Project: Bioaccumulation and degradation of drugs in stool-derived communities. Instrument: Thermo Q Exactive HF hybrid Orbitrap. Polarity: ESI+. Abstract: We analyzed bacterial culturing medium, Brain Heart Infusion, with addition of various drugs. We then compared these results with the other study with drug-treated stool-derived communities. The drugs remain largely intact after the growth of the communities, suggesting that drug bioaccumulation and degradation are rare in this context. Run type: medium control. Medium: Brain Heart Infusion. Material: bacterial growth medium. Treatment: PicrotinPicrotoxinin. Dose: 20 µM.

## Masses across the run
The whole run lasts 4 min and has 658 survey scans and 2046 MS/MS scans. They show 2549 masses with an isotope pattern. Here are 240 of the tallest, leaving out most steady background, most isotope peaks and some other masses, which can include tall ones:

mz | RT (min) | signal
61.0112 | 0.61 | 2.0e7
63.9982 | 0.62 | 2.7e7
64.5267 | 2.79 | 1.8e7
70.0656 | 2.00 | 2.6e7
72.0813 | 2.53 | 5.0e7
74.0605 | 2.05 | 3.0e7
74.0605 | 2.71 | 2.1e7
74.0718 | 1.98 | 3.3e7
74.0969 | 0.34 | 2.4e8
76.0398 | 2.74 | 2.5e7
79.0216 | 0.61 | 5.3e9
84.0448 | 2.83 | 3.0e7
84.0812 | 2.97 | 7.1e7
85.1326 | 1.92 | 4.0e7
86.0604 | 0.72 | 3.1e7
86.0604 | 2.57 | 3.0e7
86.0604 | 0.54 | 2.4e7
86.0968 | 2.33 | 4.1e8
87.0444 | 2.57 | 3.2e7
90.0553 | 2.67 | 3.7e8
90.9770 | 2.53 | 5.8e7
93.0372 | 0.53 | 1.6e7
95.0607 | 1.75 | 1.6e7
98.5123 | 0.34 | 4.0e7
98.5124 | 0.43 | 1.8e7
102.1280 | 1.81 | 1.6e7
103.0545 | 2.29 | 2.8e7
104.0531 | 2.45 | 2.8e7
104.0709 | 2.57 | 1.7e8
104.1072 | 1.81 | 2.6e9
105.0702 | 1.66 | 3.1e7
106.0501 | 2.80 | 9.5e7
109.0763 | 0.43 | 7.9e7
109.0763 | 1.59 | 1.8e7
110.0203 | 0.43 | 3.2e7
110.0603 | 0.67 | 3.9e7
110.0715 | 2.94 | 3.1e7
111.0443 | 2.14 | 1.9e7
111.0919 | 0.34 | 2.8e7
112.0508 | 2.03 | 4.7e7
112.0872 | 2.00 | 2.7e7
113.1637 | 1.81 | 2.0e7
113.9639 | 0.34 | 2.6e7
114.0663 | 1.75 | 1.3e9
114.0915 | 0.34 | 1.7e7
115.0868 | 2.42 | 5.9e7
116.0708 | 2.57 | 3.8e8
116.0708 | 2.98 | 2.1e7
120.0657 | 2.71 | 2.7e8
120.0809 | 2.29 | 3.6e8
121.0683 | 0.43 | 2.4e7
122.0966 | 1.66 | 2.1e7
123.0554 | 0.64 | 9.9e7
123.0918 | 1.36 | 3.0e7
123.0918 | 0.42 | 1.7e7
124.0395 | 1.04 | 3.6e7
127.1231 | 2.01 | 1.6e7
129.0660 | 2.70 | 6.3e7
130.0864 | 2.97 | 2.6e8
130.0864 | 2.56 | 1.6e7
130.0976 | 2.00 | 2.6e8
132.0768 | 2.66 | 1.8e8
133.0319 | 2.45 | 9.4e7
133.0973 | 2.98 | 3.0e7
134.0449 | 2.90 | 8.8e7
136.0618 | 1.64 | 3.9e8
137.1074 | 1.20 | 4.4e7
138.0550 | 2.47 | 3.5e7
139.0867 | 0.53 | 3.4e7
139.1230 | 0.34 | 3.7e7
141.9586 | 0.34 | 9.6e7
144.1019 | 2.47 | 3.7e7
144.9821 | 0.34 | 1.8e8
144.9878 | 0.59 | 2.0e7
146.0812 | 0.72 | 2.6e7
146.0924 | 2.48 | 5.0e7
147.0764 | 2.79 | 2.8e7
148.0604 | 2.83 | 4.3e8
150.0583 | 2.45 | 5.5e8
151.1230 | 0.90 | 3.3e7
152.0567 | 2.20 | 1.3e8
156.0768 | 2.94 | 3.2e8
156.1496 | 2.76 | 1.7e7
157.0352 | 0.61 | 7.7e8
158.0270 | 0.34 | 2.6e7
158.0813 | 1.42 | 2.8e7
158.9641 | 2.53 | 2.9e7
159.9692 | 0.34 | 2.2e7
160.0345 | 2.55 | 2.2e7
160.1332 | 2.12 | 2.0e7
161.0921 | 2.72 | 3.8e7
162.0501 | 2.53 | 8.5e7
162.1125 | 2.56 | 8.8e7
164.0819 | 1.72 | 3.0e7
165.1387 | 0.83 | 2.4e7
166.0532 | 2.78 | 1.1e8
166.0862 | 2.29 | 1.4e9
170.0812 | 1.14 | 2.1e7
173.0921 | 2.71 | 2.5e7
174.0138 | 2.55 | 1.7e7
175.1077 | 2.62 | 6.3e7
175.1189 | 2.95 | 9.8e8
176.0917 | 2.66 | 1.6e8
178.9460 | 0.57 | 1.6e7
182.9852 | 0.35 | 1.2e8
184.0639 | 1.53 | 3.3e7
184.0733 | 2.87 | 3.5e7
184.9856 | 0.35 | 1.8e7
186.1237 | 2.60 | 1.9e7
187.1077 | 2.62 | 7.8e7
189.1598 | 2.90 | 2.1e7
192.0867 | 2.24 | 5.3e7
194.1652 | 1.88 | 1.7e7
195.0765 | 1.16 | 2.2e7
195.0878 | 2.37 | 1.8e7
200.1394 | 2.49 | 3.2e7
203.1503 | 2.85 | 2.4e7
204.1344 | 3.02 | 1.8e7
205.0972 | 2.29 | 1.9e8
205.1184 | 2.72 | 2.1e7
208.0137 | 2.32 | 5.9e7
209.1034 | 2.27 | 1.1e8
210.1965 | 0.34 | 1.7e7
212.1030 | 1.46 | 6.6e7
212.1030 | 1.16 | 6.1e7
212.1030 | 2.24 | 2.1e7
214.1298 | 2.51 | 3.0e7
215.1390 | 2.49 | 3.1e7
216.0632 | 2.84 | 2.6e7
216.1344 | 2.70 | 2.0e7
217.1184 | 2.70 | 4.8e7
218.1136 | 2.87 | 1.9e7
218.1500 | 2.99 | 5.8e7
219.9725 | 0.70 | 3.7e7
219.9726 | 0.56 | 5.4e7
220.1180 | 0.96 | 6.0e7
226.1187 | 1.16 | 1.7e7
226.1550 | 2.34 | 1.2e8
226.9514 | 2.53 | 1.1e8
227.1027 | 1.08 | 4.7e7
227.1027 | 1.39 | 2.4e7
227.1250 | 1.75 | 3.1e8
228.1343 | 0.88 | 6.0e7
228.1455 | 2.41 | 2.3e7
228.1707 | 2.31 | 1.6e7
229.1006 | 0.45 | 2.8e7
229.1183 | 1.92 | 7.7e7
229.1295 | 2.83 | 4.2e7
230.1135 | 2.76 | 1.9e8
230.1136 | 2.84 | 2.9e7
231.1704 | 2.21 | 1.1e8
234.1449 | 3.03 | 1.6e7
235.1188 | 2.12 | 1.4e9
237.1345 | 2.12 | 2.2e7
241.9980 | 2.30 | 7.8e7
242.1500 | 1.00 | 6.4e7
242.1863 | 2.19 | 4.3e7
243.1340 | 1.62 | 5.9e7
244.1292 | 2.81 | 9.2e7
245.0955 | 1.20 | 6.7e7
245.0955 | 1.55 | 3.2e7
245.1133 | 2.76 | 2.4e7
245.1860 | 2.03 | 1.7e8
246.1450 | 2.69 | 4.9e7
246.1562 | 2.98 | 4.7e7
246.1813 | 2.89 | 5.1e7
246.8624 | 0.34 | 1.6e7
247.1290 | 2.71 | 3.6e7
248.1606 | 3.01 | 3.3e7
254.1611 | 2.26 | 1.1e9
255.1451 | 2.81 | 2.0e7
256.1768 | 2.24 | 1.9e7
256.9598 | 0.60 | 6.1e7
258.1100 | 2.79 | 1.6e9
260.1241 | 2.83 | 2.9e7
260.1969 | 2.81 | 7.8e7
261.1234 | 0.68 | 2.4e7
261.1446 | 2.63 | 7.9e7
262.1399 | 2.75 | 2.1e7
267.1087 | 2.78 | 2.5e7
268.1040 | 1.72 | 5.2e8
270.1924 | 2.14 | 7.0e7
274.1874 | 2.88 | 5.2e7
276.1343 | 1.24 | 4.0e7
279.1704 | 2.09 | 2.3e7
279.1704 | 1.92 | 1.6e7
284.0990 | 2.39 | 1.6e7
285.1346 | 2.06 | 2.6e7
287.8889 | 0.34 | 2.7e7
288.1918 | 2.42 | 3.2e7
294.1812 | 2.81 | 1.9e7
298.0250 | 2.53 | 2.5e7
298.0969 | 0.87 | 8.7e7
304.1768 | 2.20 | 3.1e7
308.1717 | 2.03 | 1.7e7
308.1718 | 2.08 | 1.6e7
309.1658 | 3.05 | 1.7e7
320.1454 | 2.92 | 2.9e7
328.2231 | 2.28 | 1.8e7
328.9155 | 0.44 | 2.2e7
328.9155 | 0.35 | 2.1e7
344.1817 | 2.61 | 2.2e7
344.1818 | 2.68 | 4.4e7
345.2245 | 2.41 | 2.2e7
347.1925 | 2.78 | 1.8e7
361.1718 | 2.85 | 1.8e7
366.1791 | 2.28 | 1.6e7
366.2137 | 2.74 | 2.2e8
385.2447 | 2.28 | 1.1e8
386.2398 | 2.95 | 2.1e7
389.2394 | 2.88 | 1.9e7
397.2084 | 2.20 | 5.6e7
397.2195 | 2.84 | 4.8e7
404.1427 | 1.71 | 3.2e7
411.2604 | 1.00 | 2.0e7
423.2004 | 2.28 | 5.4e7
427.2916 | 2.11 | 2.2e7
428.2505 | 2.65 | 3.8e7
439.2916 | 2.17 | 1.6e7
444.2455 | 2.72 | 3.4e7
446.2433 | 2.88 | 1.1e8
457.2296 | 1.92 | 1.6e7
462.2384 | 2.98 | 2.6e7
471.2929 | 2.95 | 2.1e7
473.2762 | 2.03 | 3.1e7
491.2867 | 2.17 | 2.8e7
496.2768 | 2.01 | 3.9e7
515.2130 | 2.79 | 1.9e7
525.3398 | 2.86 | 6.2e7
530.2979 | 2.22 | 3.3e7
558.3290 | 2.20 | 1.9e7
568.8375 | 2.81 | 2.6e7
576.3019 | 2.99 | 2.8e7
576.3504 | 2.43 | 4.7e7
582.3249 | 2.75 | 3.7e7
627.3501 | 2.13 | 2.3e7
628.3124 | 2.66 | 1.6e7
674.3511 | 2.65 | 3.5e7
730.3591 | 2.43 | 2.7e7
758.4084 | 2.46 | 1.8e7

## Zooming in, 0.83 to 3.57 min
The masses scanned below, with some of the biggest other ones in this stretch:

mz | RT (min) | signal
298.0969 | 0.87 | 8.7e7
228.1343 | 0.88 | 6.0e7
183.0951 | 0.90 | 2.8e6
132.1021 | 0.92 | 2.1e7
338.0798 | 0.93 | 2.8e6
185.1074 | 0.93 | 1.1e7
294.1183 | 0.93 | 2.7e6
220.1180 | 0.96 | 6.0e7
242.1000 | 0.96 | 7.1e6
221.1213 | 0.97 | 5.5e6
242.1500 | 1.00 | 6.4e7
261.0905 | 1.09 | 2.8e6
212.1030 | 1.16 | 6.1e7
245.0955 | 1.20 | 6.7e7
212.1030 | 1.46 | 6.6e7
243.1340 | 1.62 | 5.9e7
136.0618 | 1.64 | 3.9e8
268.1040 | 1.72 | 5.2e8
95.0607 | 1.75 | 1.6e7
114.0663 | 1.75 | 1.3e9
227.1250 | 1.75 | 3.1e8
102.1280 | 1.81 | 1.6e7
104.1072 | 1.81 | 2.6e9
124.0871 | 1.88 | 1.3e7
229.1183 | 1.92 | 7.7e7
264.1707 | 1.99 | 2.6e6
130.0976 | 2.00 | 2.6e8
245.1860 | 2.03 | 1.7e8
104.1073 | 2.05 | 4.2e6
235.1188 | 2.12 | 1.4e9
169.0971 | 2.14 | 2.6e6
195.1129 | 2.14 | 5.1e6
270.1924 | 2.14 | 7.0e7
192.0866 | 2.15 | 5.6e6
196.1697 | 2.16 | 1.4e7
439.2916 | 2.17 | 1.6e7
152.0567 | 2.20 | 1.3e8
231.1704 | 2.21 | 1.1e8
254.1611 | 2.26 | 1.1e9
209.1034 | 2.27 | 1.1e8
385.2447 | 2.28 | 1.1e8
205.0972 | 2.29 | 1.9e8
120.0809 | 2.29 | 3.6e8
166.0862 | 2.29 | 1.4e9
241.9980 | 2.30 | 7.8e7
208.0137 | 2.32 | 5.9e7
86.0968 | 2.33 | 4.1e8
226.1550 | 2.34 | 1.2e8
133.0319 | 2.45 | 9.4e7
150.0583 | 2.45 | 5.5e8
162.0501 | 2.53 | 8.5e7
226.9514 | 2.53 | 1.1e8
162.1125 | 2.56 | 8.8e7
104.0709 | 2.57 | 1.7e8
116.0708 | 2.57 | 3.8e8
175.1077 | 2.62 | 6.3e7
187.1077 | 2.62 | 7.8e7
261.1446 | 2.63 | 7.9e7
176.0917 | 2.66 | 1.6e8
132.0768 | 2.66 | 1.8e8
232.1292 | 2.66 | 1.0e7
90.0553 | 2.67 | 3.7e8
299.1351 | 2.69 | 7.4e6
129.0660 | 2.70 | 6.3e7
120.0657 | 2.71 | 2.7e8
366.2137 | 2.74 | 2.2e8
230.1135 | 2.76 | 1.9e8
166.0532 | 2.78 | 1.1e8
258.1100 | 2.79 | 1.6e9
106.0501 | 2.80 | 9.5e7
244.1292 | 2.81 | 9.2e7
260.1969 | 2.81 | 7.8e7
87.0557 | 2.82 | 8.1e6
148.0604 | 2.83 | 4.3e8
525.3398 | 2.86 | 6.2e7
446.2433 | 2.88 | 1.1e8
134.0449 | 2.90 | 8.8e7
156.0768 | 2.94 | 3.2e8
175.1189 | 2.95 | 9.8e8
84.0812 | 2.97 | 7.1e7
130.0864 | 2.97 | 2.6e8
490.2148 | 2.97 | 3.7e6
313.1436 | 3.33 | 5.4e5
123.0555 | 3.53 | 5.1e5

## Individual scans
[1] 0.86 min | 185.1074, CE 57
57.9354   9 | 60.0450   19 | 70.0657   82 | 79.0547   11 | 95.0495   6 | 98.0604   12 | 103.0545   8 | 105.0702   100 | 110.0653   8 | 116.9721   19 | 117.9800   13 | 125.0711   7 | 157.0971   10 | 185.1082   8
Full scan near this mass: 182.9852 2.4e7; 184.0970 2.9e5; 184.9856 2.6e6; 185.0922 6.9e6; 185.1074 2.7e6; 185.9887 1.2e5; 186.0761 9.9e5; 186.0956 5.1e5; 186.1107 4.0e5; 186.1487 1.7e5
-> [M]+ of C12H13N2; a weak lead is 1-[(3-methylphenyl)methyl]pyrazin-1-ium, Cc1cccc(C[n+]2ccncc2)c1 or something close to it. The spectrum may be mixed.
Peak assignments:
70.0657 C4H8N+
79.0547 C6H7+
103.0545 C8H7+ loss of C4H6N2
105.0702 C8H9+ loss of C4H4N2
185.1082 precursor
Candidates for C12H13N2 [M]+, with the chance of each:
1-[(3-methylphenyl)methyl]pyrazin-1-ium, Cc1cccc(C[n+]2ccncc2)c1 0.43
1-[(4-methylphenyl)methyl]pyrazin-1-ium, Cc1ccc(C[n+]2ccncc2)cc1 0.14
1-[(2-methylphenyl)methyl]pyrazin-1-ium, Cc1ccccc1C[n+]1ccncc1 0.07
1-(2-phenylethyl)pyrazin-1-ium, c1ccc(CC[n+]2ccncc2)cc1 0.04
other 0.32

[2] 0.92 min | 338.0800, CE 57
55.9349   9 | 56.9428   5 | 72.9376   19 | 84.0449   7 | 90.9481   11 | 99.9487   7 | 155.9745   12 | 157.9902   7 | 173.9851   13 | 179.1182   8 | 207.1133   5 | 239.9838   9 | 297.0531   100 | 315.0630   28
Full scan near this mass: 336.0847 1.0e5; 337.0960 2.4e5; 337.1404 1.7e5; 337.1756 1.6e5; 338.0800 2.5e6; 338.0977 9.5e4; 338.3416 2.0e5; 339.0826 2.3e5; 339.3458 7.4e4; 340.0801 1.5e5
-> Reads as iron adduct ion (FeC13H20N3O4+).

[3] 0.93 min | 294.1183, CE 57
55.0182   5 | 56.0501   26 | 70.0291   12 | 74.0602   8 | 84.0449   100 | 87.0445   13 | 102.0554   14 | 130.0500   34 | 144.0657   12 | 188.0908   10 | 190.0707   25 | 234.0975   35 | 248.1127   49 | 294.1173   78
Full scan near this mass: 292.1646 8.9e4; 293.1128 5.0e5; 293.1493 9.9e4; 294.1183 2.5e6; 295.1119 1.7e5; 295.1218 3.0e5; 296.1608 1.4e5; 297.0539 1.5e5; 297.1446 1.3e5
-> Precursor loses CH2O2 to 248.1127, C2H4O2 to 234.0975. By mass alone: 144.0657 C6H10NO3+, 130.0500 C5H8NO3+, 102.0554 C4H8NO2+, 87.0445 C4H7O2+, 84.0449 C4H6NO+, 74.0602 C3H8NO+, 70.0291 C3H4NO+, 55.0182 C3H3O+. Possible markers: 84.0449 (glutamate or glutamine fragment). No confident formula. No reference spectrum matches.

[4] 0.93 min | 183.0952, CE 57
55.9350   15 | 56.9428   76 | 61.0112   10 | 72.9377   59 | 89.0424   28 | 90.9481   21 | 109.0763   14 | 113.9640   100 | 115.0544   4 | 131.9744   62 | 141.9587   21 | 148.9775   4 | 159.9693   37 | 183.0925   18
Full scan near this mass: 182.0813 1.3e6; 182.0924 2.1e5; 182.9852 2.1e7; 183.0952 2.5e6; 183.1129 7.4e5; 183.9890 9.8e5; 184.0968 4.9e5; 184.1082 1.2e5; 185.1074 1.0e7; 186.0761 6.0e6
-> Reads as inorganic or metal-containing ion. The spectrum may be mixed.

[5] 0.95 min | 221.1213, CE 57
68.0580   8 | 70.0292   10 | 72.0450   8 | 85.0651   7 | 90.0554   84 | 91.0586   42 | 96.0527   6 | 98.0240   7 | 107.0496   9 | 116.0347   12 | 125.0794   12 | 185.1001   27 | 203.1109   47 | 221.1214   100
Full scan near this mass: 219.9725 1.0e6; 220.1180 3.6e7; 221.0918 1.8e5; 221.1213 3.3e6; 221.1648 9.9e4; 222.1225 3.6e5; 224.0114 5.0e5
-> Composition C9H18NO5+; not identified further. What was isolated is the M+1 isotope of that ion.

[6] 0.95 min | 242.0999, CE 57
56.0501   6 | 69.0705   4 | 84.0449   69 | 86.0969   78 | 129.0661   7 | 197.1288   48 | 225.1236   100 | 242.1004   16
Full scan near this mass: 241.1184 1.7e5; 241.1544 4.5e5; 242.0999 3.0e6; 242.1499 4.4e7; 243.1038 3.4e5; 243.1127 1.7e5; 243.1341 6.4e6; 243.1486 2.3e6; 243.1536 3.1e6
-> Composition C9H17NNaO5+; not identified further. This ion alone may not settle the call. The spectrum may be mixed.

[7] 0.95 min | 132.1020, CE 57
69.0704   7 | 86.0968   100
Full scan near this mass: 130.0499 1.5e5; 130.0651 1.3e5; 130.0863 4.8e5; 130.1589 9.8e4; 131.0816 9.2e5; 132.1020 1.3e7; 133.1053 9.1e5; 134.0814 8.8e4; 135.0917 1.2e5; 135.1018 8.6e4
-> Composition C6H14NO2+; not identified further. Class: Carboxylic acids and derivatives. May be an in-source fragment.
Peak assignments:
69.0704 C5H9+ loss of CH5NO2
86.0968 C5H12N+ loss of CH2O2

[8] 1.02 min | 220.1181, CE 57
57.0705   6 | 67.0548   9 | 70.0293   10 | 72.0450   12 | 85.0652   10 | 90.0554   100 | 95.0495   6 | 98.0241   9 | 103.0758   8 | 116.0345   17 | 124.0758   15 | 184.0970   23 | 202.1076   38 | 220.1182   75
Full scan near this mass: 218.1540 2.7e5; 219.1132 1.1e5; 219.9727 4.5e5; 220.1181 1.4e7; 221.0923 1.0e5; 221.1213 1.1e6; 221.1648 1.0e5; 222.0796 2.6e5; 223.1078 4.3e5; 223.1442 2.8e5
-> [M+H]+, C9H17NO5, CC(C)(CO)C(O)C(=O)NCCC(=O)O, pantothenic acid [level 2]. Belongs to Organooxygen compounds.
Peak assignments:
57.0705 C4H9+
67.0548 C5H7+
70.0293 C3H4NO+
72.0450 C3H6NO+
85.0652 C5H9O+
90.0554 C3H8NO2+
95.0495 C6H7O+
98.0241 C4H4NO2+
103.0758 C5H11O2+ (*C(O)C(C)(C)CO)
116.0345 C4H6NO3+ (*C(=O)NCCC(=O)O)
124.0758 C7H10NO+
184.0970 C9H14NO3+ loss of 2 H2O
202.1076 C9H16NO4+ loss of H2O
220.1182 precursor

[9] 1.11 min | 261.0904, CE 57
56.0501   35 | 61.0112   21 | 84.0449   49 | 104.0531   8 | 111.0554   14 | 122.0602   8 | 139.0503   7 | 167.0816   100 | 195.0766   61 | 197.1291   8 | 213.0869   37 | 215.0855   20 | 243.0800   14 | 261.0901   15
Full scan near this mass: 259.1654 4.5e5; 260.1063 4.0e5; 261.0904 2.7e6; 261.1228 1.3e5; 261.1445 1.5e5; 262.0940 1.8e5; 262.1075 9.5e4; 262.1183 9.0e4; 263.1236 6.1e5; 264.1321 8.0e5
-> Ion C10H17N2O4S+, likely [M+H]+ of C10H16N2O4S; structure open.
Peak assignments:
56.0501 C3H6N+
61.0112 C2H5S+
84.0449 C4H6NO+
104.0531 C4H10NS+
111.0554 C5H7N2O+
122.0602 C7H8NO+
139.0503 C6H7N2O2+
167.0816 C8H11N2O2+ loss of C2H6O2S
195.0766 C9H11N2O3+
197.1291 C10H17N2O2+ loss of O2S
213.0869 C9H13N2O4+ loss of CH4S
215.0855 C9H15N2O2S+ loss of CH2O2
243.0800 C10H15N2O3S+ loss of H2O
261.0901 precursor
Candidates for C10H16N2O4S [M+H]+, with the chance of each:
CSCCC1NC(=O)C(CCC(=O)O)NC1=O (in silico) 0.17
other 0.83

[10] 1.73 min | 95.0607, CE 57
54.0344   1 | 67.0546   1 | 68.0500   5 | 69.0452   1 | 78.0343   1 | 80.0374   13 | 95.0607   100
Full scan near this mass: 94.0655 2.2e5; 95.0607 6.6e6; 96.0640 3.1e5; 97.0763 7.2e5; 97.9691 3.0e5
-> Composition C5H7N2+; not identified further.
Peak assignments:
54.0344 C3H4N+ loss of C2H3N
68.0500 C4H6N+ loss of HCN
69.0452 C3H5N2+ loss of C2H2
80.0374 C4H4N2+•
95.0607 precursor

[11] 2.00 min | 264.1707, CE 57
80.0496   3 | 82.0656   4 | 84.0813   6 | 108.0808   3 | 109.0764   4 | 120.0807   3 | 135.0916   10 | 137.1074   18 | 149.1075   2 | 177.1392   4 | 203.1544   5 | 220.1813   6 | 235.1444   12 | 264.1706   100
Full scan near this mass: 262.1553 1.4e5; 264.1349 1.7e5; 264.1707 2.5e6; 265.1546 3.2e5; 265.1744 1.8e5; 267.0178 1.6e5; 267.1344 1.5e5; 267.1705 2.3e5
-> Ion C14H22N3O2+, likely [M+H]+ of C14H21N3O2; structure open.
Peak assignments:
80.0496 C5H6N+
82.0656 C5H8N+
84.0813 C5H10N+
108.0808 C7H10N+
109.0764 C6H9N2+
120.0807 C8H10N+
135.0916 C8H11N2+
137.1074 C8H13N2+
149.1075 C9H13N2+
177.1392 C11H17N2+ loss of C3H5NO2
203.1544 C13H19N2+ loss of CH3NO2
220.1813 C13H22N3+ loss of CO2
235.1444 C13H19N2O2+ loss of CH3N
264.1706 precursor

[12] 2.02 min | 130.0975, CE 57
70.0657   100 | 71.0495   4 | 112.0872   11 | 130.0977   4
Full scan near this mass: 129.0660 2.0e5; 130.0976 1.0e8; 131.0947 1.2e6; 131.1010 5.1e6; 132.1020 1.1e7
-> Ion C5H12N3O+, likely [M+H]+ of C5H11N3O; structure open.
Peak assignments:
70.0657 C4H8N+ loss of CH4N2O
112.0872 C5H10N3+ loss of H2O
130.0977 precursor
Candidates for C5H11N3O [M+H]+, with the chance of each:
4-guanidinobutanal, N=C(N)NCCCC=O 0.30
2-hydroxypyrrolidine-1-carboximidamide, N=C(N)N1CCCC1O 0.15
other 0.55

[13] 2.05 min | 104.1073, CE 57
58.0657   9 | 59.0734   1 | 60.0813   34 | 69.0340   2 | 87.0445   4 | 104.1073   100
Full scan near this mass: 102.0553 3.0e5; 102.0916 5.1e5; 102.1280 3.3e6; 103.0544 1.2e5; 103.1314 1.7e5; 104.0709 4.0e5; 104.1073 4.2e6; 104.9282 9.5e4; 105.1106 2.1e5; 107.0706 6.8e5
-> Best structure, with high confidence: Choline, C[N+](C)(C)CCO (C5H14NO, [M]+). Class: Organonitrogen compounds.
Peak assignments:
58.0657 C3H8N+ dimethyliminium
60.0813 C3H10N+ protonated trimethylamine
104.1073 precursor
Candidates for C5H14NO [M]+, with the chance of each:
Choline, C[N+](C)(C)CCO 0.92
other 0.08

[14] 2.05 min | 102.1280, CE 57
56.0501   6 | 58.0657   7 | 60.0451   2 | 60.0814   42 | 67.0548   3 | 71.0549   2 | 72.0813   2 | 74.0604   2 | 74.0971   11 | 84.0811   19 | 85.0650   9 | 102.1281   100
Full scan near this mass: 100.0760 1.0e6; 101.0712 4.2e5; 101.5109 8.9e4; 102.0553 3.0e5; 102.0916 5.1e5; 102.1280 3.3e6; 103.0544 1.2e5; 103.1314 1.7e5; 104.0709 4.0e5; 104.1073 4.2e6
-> Composition C6H16N+; not identified further. Class: Organonitrogen compounds.
Peak assignments:
58.0657 C3H8N+ loss of C3H8
60.0814 C3H10N+ loss of C3H6
72.0813 C4H10N+ loss of C2H6
74.0971 C4H12N+ loss of C2H4
102.1281 precursor

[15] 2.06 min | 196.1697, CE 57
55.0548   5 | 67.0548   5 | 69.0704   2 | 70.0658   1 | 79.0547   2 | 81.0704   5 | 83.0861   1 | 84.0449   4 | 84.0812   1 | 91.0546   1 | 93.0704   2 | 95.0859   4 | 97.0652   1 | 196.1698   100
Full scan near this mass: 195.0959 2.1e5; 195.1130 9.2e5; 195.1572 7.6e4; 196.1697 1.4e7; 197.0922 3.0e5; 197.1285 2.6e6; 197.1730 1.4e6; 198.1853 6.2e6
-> Ion C12H22NO+, likely [M+H]+ of C12H21NO; structure open.
Peak assignments:
55.0548 C4H7+
67.0548 C5H7+
69.0704 C5H9+
70.0658 C4H8N+
79.0547 C6H7+
81.0704 C6H9+
83.0861 C6H11+
84.0449 C4H6NO+
84.0812 C5H10N+
91.0546 C7H7+
93.0704 C7H9+
95.0859 C7H11+
97.0652 C6H9O+ loss of C6H13N
196.1698 precursor
Candidates for C12H21NO [M+H]+, with the chance of each:
5-[(E)-oct-1-enyl]pyrrolidin-2-one, CCCCCCC=CC1CCC(=O)N1 0.16
other 0.84

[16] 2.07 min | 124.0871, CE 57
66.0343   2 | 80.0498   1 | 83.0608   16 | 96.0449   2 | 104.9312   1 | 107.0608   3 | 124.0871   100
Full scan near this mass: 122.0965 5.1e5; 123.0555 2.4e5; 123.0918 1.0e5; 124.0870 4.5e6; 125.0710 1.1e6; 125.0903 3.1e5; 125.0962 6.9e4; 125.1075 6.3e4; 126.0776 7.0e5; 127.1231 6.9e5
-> Composition C6H10N3+; not identified further. Class: Diazines.
Peak assignments:
66.0343 C4H4N+ loss of C2H6N2
80.0498 C5H6N+ loss of CH4N2
83.0608 C4H7N2+ loss of C2H3N
107.0608 C6H7N2+ loss of NH3
124.0871 precursor

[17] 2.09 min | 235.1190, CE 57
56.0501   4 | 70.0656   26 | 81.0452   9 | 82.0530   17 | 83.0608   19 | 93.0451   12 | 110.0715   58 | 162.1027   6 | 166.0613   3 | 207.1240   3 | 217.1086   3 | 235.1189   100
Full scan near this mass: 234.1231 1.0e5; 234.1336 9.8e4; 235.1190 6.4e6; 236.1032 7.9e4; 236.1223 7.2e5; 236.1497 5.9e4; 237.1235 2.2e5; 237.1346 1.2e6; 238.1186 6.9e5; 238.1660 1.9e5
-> [M+H]+, C11H14N4O2, O=C1NC(Cc2cnc[nH]2)C(=O)N2CCCC12, Cyclo(his-pro) [level 2] No standard was run, so an isomer is possible. (Organic acids and derivatives > Carboxylic acids and derivatives).
Peak assignments:
56.0501 C3H6N+
70.0656 C4H8N+ pyrrolinium (proline/pyrrolidine immonium)
81.0452 C4H5N2+ (*Cc1cnc[nH]1)
83.0608 C4H7N2+ (*Cc1cnc[nH]1)
93.0451 C5H5N2+
110.0715 C5H8N3+ histidine immonium
162.1027 C9H12N3+ loss of C2H3NO2
166.0613 C7H8N3O2+ loss of C4H7N
207.1240 C10H15N4O+ loss of CO
217.1086 C11H13N4O+ loss of H2O
235.1189 precursor

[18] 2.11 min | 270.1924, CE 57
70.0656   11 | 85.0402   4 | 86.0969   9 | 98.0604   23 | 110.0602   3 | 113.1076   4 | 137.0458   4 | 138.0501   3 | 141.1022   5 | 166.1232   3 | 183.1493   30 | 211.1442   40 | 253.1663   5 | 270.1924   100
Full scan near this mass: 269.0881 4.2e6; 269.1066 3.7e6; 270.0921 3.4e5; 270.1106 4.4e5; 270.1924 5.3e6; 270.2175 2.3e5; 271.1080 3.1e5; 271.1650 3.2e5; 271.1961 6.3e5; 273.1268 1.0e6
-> Ion C12H24N5O2+, likely [M+H]+ of C12H23N5O2; structure open. Class: Carboxylic acids and derivatives.
Peak assignments:
70.0656 C4H8N+
85.0402 C3H5N2O+
86.0969 C5H12N+
98.0604 C5H8NO+
110.0602 C6H8NO+
113.1076 C6H13N2+
137.0458 C5H5N4O+
141.1022 C7H13N2O+
166.1232 C10H16NO+
183.1493 C10H19N2O+ loss of C2H5N3O
211.1442 C11H19N2O2+ loss of CH5N3
253.1663 C12H21N4O2+ loss of NH3
270.1924 precursor
Candidates for C12H23N5O2 [M+H]+, with the chance of each:
cyclo(L-Leu-Arg), CC(C)CC1NC(=O)C(CCCNC(=N)N)NC1=O 0.44
CCC(C)C1NC(=O)C(CCCNC(=N)N)NC1=O (in silico) 0.07
other 0.49

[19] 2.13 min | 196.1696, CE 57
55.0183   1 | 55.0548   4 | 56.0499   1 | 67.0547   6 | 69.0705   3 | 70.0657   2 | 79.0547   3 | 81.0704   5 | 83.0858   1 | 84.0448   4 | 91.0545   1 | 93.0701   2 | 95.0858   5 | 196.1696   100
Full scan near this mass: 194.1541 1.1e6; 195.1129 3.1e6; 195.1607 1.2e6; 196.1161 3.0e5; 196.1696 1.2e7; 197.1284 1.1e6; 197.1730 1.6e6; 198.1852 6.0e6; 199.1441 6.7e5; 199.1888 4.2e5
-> Composition C12H22NO+; not identified further.
Peak assignments:
55.0183 C3H3O+
55.0548 C4H7+
56.0499 C3H6N+
67.0547 C5H7+
69.0705 C5H9+
70.0657 C4H8N+
79.0547 C6H7+
81.0704 C6H9+
83.0858 C6H11+
84.0448 C4H6NO+
91.0545 C7H7+
93.0701 C7H9+
95.0858 C7H11+
196.1696 precursor

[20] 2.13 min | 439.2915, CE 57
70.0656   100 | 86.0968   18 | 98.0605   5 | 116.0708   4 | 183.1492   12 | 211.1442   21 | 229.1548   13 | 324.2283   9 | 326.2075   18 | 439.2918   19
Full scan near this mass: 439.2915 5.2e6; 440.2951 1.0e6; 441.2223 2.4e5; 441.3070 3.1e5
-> Ion C22H39N4O5+, likely [M+H]+ of C22H38N4O5; structure open. Class: Polypeptides.
Peak assignments:
70.0656 C4H8N+
86.0968 C5H12N+
98.0605 C5H8NO+
183.1492 C10H19N2O+
211.1442 C11H19N2O2+
229.1548 C11H21N2O3+
324.2283 C17H30N3O3+
326.2075 C16H28N3O4+
439.2918 precursor
Candidates for C22H38N4O5 [M+H]+, with the chance of each:
CC(C)CC(N)C(=O)N1CCCC1C(=O)N1CCCC1C(=O)NC(CC(C)C)C(=O)O 0.04
CCC(C)C(NC(=O)C1CCCN1C(=O)C1CCCN1C(=O)C(N)CC(C)C)C(=O)O (in silico) 0.04
CCC(C)C(N)C(=O)N1CCCC1C(=O)N1CCCC1C(=O)NC(C(=O)O)C(C)CC (in silico) 0.03
CCC(C)C(N)C(=O)N1CCCC1C(=O)N1CCCC1C(=O)NC(CC(C)C)C(=O)O (in silico) 0.03
other 0.86

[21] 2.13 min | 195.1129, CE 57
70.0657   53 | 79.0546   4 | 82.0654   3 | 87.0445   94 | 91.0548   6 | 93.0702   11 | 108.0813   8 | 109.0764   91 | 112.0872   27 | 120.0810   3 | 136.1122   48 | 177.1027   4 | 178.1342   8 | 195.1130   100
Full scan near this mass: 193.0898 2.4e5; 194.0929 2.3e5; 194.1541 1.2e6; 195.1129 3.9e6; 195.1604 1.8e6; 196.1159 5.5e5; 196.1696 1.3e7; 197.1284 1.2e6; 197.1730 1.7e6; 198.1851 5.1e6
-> Tentative composition C10H15N2O2+.
Peak assignments:
70.0657 C4H8N+
87.0445 C4H7O2+
91.0548 C7H7+
93.0702 C7H9+
108.0813 C7H10N+ loss of C3H5NO2
109.0764 C6H9N2+ loss of C4H6O2
136.1122 C9H14N+ loss of CHNO2
195.1130 precursor

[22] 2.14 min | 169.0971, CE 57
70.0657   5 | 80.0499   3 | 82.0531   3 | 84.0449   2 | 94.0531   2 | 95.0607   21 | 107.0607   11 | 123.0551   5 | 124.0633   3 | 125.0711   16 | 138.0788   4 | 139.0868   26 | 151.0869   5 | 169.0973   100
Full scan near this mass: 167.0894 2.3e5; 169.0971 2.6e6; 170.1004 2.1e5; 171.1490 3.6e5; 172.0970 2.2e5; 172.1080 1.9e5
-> Ion C8H13N2O2+, likely [M+H]+ of C8H12N2O2; structure open.
Peak assignments:
70.0657 C4H8N+ loss of C4H5NO2
80.0499 C5H6N+ loss of C3H7NO2
84.0449 C4H6NO+ loss of C4H7NO
95.0607 C5H7N2+ loss of C3H6O2
107.0607 C6H7N2+ loss of C2H6O2
123.0551 C6H7N2O+ loss of C2H6O
124.0633 C6H8N2O+•
125.0711 C6H9N2O+ loss of C2H4O
138.0788 C7H10N2O+•
139.0868 C7H11N2O+ loss of CH2O
151.0869 C8H11N2O+ loss of H2O
169.0973 precursor

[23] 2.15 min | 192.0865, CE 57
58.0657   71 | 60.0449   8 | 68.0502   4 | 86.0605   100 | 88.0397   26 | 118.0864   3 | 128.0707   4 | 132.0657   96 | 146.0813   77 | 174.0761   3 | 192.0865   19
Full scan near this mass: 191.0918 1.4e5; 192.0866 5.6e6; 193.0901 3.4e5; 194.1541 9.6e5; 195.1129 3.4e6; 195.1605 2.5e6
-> Ion C7H14NO5+, likely [M+H]+ of C7H13NO5; structure open. Class: Carboxylic acids and derivatives.
Peak assignments:
58.0657 C3H8N+
60.0449 C2H6NO+
68.0502 C4H6N+
86.0605 C4H8NO+
88.0397 C3H6NO2+
128.0707 C6H10NO2+ loss of CH2O2 + H2O
132.0657 C5H10NO3+ loss of C2H4O2
146.0813 C6H12NO3+ loss of CH2O2
192.0865 precursor
Candidates for C7H13NO5 [M+H]+, with the chance of each:
CC(CC(=O)O)NC(CO)C(=O)O 0.21
COC(=O)C(C)NC(CO)C(=O)O (in silico) 0.06
other 0.73

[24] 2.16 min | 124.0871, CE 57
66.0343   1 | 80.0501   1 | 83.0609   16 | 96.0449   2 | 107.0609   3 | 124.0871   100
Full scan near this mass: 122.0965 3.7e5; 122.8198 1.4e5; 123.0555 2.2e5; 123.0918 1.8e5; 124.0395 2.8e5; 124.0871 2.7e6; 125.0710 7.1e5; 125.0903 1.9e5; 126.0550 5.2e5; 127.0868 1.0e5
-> Composition C6H10N3+; not identified further. May be an in-source fragment.
Peak assignments:
66.0343 C4H4N+ loss of C2H6N2
80.0501 C5H6N+ loss of CH4N2
83.0609 C4H7N2+ loss of C2H3N
107.0609 C6H7N2+ loss of NH3
124.0871 precursor

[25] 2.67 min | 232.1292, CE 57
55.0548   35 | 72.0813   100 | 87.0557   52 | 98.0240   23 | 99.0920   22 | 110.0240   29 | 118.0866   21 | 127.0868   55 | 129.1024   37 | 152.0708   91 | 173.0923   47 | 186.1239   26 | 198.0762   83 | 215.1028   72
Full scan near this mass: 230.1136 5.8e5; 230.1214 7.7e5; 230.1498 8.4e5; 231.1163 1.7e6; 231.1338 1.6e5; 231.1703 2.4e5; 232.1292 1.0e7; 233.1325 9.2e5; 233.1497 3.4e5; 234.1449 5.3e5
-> Ion C9H18N3O4+, likely [M+H]+ of C9H17N3O4; structure open. Class: Carboxylic acids and derivatives.
Peak assignments:
55.0548 C4H7+
72.0813 C4H10N+
87.0557 C3H7N2O+
98.0240 C4H4NO2+
99.0920 C5H11N2+
110.0240 C5H4NO2+
118.0866 C5H12NO2+
127.0868 C6H11N2O+
129.1024 C6H13N2O+
152.0708 C8H10NO2+
173.0923 C7H13N2O3+ loss of C2H5NO
186.1239 C8H16N3O2+ loss of CH2O2
215.1028 C9H15N2O4+ loss of NH3
Candidates for C9H17N3O4 [M+H]+, with the chance of each:
Asn-Val, CC(C)C(NC(=O)C(N)CC(N)=O)C(=O)O 0.32
other 0.68

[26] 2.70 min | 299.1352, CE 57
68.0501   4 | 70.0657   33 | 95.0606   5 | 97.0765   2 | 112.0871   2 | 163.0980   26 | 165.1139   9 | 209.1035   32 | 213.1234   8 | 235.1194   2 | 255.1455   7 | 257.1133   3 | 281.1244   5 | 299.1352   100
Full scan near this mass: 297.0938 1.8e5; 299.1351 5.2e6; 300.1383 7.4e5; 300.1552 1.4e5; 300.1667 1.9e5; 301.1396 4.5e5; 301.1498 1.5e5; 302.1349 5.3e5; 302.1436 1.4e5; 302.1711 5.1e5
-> Ion C12H19N4O5+, likely [M+H]+ of C12H18N4O5; structure open.
Peak assignments:
68.0501 C4H6N+
70.0657 C4H8N+
95.0606 C5H7N2+
97.0765 C5H9N2+
112.0871 C5H10N3+
163.0980 C8H11N4+
165.1139 C8H13N4+
209.1035 C9H13N4O2+ loss of C3H6O3
213.1234 C10H17N2O3+ loss of C2H2N2O2
235.1194 C11H15N4O2+ loss of CH2O2 + H2O
255.1455 C11H19N4O3+ loss of CO2
257.1133 C11H17N2O5+ loss of CH2N2
281.1244 C12H17N4O4+ loss of H2O
299.1352 precursor

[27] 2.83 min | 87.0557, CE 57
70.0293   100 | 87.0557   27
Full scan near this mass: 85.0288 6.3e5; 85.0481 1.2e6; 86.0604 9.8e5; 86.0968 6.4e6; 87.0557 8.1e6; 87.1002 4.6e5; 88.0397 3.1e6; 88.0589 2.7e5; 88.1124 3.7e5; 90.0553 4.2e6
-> Composition C3H7N2O+; not identified further.
Peak assignments:
70.0293 C3H4NO+ loss of NH3
87.0557 precursor
Candidates for C3H6N2O [M+H]+, with the chance of each:
2-Imidazolidinone, O=C1NCCN1 0.23
2-aminoprop-2-enamide, C=C(N)C(N)=O 0.05
other 0.72

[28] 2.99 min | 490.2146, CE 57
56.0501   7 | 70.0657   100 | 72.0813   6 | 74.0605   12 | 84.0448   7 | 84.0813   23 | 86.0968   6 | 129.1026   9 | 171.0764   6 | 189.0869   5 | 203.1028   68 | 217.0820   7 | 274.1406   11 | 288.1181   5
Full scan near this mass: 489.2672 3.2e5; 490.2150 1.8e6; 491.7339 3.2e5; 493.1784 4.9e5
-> Ion C19H32N5O10+, likely [M+H]+ of C19H31N5O10; structure open. Class: Polypeptides.
Peak assignments:
56.0501 C3H6N+
70.0657 C4H8N+
72.0813 C4H10N+
74.0605 C3H8NO+
84.0448 C4H6NO+
84.0813 C5H10N+
86.0968 C5H12N+
129.1026 C6H13N2O+
171.0764 C7H11N2O3+
189.0869 C7H13N2O4+
203.1028 C8H15N2O4+
217.0820 C8H13N2O5+
274.1406 C11H20N3O5+

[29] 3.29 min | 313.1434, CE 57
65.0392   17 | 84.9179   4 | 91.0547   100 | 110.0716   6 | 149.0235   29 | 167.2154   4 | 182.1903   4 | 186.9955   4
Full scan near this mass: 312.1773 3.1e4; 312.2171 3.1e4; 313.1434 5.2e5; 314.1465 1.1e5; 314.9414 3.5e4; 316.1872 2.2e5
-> Composition C19H21O4+; not identified further. Class: Benzene and substituted derivatives.
Peak assignments:
65.0392 C5H5+
91.0547 C7H7+
149.0235 C8H5O3+

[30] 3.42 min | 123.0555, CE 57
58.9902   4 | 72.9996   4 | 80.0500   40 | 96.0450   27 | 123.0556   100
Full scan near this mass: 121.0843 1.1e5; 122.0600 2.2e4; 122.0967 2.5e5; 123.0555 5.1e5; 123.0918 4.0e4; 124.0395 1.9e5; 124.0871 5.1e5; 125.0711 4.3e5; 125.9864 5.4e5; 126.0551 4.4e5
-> Ion C6H7N2O+, likely [M+H]+ of C6H6N2O; structure open.
Peak assignments:
80.0500 C5H6N+ loss of HNCO
96.0450 C5H6NO+ loss of HCN
123.0556 precursor

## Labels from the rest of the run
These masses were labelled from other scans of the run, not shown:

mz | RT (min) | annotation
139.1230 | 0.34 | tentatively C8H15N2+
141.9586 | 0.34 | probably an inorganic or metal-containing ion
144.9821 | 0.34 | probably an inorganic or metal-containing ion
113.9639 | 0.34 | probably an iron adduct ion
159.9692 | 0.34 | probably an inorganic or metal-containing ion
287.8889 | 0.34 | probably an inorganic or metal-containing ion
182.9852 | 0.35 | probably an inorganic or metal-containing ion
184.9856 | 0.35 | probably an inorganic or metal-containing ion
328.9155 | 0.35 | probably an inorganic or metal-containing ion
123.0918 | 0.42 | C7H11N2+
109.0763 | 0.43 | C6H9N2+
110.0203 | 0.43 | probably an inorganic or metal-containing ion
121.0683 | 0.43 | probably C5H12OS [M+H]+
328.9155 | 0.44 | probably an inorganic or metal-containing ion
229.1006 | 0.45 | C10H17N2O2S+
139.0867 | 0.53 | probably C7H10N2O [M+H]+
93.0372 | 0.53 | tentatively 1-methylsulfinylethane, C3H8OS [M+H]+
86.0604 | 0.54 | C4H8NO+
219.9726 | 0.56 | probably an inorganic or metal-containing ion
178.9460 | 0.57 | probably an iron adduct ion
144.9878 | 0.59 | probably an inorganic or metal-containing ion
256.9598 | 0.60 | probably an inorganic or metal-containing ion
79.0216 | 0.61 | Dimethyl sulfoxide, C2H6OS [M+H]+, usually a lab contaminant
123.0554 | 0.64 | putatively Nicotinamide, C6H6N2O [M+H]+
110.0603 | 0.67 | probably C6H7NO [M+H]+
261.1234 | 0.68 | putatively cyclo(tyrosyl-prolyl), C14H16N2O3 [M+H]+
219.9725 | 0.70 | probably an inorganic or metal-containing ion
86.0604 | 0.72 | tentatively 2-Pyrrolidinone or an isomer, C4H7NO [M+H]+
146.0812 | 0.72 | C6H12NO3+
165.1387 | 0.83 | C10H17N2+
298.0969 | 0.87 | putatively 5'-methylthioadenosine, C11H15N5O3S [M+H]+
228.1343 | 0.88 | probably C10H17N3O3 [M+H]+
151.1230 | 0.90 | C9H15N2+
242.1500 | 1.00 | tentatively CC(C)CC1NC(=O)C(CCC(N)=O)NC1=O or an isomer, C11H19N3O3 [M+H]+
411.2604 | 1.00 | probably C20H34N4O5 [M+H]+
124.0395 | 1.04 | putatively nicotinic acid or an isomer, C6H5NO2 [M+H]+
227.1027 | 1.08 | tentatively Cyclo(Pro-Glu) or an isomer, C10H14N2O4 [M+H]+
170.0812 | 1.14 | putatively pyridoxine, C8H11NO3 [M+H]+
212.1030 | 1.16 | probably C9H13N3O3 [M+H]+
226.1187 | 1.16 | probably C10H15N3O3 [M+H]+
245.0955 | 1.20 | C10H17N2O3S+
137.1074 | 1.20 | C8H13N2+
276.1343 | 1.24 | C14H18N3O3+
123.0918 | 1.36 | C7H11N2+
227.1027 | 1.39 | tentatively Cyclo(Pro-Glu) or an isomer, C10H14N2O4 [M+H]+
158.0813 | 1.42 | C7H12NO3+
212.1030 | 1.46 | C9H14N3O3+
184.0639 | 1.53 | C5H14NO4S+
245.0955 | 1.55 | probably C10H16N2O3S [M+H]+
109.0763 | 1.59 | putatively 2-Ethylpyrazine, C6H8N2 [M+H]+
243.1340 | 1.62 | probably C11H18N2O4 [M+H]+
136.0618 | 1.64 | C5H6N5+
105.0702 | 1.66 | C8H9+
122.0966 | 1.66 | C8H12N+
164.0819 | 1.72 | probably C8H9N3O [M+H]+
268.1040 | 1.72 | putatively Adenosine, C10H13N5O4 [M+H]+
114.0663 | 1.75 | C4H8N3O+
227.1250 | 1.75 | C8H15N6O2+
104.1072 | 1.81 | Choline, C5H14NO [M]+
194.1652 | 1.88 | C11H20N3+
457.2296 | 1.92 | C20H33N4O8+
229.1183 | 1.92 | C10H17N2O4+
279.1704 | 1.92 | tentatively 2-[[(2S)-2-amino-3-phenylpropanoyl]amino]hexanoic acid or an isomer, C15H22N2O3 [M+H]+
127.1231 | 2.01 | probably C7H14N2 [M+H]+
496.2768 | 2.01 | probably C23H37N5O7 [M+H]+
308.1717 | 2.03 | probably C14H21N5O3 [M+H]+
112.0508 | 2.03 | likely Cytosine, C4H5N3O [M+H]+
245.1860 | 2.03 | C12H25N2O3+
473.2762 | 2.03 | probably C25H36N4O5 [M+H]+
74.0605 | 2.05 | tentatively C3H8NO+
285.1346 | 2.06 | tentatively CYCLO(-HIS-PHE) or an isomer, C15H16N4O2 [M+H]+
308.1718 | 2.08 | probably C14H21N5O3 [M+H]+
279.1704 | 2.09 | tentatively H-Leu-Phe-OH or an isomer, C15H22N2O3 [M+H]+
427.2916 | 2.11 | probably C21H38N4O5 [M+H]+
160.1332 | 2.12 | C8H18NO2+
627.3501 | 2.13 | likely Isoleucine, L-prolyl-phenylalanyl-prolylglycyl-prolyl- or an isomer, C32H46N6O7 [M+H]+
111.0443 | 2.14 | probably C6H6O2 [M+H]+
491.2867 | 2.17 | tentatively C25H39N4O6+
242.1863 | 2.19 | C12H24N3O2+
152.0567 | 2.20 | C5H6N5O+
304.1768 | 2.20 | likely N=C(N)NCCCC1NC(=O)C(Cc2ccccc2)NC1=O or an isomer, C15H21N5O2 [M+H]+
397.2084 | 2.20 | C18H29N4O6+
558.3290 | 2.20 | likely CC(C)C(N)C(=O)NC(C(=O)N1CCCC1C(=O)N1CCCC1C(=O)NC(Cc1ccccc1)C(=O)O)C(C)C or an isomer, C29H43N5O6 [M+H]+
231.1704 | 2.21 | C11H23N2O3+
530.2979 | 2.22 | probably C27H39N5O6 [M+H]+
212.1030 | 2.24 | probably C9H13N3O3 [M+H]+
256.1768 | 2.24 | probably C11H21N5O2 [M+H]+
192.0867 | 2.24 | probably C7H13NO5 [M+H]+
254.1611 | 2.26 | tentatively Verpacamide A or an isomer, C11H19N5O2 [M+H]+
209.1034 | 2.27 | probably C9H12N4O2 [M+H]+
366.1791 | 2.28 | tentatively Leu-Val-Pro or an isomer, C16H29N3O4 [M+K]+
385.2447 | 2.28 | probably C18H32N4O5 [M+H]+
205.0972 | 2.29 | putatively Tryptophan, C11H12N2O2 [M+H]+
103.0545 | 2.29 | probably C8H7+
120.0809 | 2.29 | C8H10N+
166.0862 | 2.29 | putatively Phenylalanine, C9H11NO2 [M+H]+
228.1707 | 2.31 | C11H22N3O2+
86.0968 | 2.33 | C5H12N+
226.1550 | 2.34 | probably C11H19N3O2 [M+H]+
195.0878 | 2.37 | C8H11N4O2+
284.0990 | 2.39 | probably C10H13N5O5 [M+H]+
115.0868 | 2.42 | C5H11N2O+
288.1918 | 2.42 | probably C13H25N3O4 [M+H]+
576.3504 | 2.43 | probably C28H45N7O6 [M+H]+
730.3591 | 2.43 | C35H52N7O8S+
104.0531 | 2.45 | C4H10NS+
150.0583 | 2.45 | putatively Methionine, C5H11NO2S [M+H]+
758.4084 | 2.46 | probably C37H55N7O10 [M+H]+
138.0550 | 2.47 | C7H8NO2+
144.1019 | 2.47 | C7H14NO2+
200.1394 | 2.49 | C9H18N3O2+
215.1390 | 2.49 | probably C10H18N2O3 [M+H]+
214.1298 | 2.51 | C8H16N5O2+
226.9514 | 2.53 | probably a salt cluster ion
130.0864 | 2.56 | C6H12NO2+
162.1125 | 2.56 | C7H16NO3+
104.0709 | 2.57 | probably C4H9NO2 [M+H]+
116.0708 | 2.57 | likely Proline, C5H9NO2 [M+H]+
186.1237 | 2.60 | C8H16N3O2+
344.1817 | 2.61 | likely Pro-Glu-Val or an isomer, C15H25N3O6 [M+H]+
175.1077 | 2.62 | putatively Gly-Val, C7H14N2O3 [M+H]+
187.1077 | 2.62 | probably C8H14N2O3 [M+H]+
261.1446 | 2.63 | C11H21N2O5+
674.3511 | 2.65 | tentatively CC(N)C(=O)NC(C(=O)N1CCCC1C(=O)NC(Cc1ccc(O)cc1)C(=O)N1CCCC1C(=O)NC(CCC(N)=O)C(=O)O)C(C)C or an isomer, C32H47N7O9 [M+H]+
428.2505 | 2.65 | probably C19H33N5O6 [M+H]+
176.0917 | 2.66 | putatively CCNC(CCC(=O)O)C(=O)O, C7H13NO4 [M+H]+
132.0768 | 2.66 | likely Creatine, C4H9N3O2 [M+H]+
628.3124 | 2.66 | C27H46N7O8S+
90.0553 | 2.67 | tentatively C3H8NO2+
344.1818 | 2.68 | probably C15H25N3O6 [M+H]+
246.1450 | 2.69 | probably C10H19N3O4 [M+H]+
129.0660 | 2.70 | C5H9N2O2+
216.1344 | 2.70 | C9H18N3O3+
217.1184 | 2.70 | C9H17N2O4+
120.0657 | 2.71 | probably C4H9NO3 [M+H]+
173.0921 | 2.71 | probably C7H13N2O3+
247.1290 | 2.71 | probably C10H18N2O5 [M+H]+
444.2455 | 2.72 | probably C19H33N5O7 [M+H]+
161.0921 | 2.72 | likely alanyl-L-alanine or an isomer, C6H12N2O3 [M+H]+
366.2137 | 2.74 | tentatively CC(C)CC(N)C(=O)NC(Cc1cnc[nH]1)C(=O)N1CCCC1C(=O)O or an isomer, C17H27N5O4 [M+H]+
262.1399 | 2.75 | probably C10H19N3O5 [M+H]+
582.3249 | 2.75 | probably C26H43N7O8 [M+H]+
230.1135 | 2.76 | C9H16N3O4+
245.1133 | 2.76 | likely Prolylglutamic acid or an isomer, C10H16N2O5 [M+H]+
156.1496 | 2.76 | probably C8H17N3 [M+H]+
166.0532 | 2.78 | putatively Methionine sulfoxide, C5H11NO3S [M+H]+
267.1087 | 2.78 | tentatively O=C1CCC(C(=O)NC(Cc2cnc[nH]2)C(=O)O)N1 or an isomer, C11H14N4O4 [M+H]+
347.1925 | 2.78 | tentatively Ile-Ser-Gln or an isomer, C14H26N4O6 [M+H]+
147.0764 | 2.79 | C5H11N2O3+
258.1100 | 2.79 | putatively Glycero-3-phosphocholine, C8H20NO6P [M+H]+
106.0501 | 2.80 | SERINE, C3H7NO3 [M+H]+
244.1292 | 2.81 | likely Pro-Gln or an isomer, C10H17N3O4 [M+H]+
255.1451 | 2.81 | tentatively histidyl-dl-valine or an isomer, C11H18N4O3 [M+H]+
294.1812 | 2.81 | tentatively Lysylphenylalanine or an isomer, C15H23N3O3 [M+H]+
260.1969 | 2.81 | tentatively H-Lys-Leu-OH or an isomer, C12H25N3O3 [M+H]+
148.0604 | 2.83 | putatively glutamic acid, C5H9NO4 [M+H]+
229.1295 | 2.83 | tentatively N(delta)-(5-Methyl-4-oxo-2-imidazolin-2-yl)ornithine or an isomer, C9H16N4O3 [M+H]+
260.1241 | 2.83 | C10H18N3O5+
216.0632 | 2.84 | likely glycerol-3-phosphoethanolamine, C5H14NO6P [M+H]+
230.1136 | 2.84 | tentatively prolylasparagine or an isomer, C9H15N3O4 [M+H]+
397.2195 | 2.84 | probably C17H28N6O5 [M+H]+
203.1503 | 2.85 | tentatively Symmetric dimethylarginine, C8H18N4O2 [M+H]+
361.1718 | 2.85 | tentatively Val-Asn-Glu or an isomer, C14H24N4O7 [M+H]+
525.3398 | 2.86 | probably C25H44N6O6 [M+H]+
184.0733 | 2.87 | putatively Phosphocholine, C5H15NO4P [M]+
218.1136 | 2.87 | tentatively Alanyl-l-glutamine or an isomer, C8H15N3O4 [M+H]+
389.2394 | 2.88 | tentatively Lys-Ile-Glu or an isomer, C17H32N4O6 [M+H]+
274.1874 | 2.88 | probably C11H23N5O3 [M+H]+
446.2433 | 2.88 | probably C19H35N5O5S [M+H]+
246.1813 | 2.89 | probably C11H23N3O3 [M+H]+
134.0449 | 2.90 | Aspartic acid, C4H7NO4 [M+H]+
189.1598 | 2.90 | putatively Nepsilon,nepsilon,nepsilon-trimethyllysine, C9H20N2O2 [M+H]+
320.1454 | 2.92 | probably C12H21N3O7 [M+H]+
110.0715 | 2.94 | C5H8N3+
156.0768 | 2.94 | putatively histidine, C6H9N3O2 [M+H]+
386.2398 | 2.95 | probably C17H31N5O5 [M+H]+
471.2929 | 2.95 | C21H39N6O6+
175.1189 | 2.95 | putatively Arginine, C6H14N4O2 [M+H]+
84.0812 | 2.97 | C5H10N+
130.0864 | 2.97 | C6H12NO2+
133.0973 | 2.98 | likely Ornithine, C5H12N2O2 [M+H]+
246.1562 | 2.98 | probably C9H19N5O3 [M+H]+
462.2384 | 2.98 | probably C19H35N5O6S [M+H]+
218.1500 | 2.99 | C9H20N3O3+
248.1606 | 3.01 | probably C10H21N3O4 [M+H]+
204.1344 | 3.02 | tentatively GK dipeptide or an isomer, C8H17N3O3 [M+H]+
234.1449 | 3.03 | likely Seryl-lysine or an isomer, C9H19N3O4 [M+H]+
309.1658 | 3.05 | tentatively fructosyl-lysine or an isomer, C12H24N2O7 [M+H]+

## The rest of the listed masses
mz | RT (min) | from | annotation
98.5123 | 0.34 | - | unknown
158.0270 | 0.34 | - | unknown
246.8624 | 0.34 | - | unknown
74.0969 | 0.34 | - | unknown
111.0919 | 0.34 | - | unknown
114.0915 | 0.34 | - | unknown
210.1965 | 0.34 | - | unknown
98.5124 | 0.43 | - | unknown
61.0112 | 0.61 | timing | probably [M+H-H2O]+ of the molecule that gives 79.0216 (Dimethyl sulfoxide), usually a lab contaminant
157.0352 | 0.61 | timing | probably [2M+H]+ of the molecule that gives 79.0216 (Dimethyl sulfoxide), usually a lab contaminant
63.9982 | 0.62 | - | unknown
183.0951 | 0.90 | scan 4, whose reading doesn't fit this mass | unknown
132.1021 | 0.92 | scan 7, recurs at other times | C6H14NO2+ (perhaps background, or a peak's tail)
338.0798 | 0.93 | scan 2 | probably an iron adduct ion
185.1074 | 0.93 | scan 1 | tentatively 1-[(3-methylphenyl)methyl]pyrazin-1-ium or an isomer, C12H13N2 [M]+ (the spectrum may be mixed)
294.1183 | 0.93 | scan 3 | unknown
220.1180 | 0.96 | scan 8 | putatively pantothenic acid, C9H17NO5 [M+H]+
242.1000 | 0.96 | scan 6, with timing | probably [M+Na]+ of the molecule that gives 220.1180 (putatively pantothenic acid)
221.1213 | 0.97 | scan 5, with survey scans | probably an isotope peak of 220.1180
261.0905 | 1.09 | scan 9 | probably C10H16N2O4S [M+H]+
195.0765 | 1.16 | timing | probably [M+H-NH3]+ of the molecule that gives 212.1030 (C9H13N3O3)
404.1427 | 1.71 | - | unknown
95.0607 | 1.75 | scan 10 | C5H7N2+
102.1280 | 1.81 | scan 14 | C6H16N+
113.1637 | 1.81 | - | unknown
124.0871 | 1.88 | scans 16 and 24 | C6H10N3+
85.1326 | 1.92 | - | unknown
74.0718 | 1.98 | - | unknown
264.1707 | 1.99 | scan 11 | probably C14H21N3O2 [M+H]+
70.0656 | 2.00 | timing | probably an in-source fragment of the molecule that gives 130.0976 (C5H11N3O)
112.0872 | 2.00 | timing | probably [M+H-H2O]+ of the molecule that gives 130.0976 (C5H11N3O)
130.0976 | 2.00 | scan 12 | probably C5H11N3O [M+H]+
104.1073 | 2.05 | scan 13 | Choline, C5H14NO [M]+
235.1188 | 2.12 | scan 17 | putatively Cyclo(his-pro), C11H14N4O2 [M+H]+
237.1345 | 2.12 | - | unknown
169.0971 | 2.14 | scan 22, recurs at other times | probably C8H12N2O2 [M+H]+ (perhaps background, or a peak's tail)
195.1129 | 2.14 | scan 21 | tentatively C10H15N2O2+
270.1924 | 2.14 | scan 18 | probably C12H23N5O2 [M+H]+
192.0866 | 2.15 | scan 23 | probably C7H13NO5 [M+H]+
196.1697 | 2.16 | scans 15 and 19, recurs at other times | probably C12H21NO [M+H]+ (perhaps background, or a peak's tail)
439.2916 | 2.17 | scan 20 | probably C22H38N4O5 [M+H]+
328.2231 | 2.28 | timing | probably [M+H]+ of the molecule that gives 366.1791 (tentatively Leu-Val-Pro or an isomer)
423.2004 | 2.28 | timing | probably [M+K]+ of the molecule that gives 385.2447 (C18H32N4O5)
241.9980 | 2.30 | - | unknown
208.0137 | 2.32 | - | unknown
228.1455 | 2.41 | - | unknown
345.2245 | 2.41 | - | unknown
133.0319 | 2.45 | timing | probably [M+H-NH3]+ of the molecule that gives 150.0583 (putatively Methionine)
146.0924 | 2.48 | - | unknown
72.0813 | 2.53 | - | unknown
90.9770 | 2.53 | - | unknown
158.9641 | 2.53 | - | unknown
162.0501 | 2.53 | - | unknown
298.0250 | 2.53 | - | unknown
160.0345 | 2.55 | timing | probably [M+2Na-H]+ of the molecule that gives 116.0708 (likely Proline)
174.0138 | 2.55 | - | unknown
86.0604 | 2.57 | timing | probably [M+H-H2O]+ of the molecule that gives 104.0709 (C4H9NO2)
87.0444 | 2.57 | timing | probably [M+H-NH3]+ of the molecule that gives 104.0709 (C4H9NO2)
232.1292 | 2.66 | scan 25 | probably C9H17N3O4 [M+H]+
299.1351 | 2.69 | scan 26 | probably C12H18N4O5 [M+H]+
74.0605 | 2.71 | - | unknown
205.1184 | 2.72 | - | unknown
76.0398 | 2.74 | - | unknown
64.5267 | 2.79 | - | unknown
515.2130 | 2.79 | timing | probably [2M+H]+ of the molecule that gives 258.1100 (putatively Glycero-3-phosphocholine)
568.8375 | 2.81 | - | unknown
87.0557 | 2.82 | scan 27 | C3H7N2O+
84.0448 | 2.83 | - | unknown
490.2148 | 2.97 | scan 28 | probably C19H31N5O10 [M+H]+
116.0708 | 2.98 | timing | probably [M+H-NH3]+ of the molecule that gives 133.0973 (likely Ornithine)
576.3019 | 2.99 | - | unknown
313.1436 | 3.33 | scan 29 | C19H21O4+
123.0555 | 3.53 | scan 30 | probably C6H6N2O [M+H]+

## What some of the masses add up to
- At 0.61 min, 3 masses probably come from one molecule, Dimethyl sulfoxide (C2H6OS), usually a lab contaminant: 79.0216 [M+H]+, 61.0112 [M+H-H2O]+ and 157.0352 [2M+H]+.
- At 0.96 min, 2 masses probably come from one molecule, putatively pantothenic acid (C9H17NO5): 220.1180 [M+H]+ and 242.1000 [M+Na]+.
- At 1.16 min, 2 masses probably come from one molecule, C9H13N3O3: 212.1030 [M+H]+ and 195.0765 [M+H-NH3]+.
- At 2.00 min, 3 masses probably come from one molecule, C5H11N3O: 130.0976 [M+H]+, 112.0872 [M+H-H2O]+ and 70.0656 fragment.
- At 2.28 min, 2 masses probably come from one molecule, tentatively Leu-Val-Pro or an isomer (C16H29N3O4): 366.1791 [M+K]+ and 328.2231 [M+H]+.
- At 2.28 min, 2 masses probably come from one molecule, C18H32N4O5: 385.2447 [M+H]+ and 423.2004 [M+K]+.
- At 2.45 min, 2 masses probably come from one molecule, putatively Methionine (C5H11NO2S): 150.0583 [M+H]+ and 133.0319 [M+H-NH3]+.
- At 2.57 min, 2 masses probably come from one molecule, likely Proline (C5H9NO2): 116.0708 [M+H]+ and 160.0345 [M+2Na-H]+.
- At 2.57 min, 3 masses probably come from one molecule, C4H9NO2: 104.0709 [M+H]+, 86.0604 [M+H-H2O]+ and 87.0444 [M+H-NH3]+.
- At 2.79 min, 2 masses probably come from one molecule, putatively Glycero-3-phosphocholine (C8H20NO6P): 258.1100 [M+H]+ and 515.2130 [2M+H]+.
- At 2.98 min, 2 masses probably come from one molecule, likely Ornithine (C5H12N2O2): 133.0973 [M+H]+ and 116.0708 [M+H-NH3]+.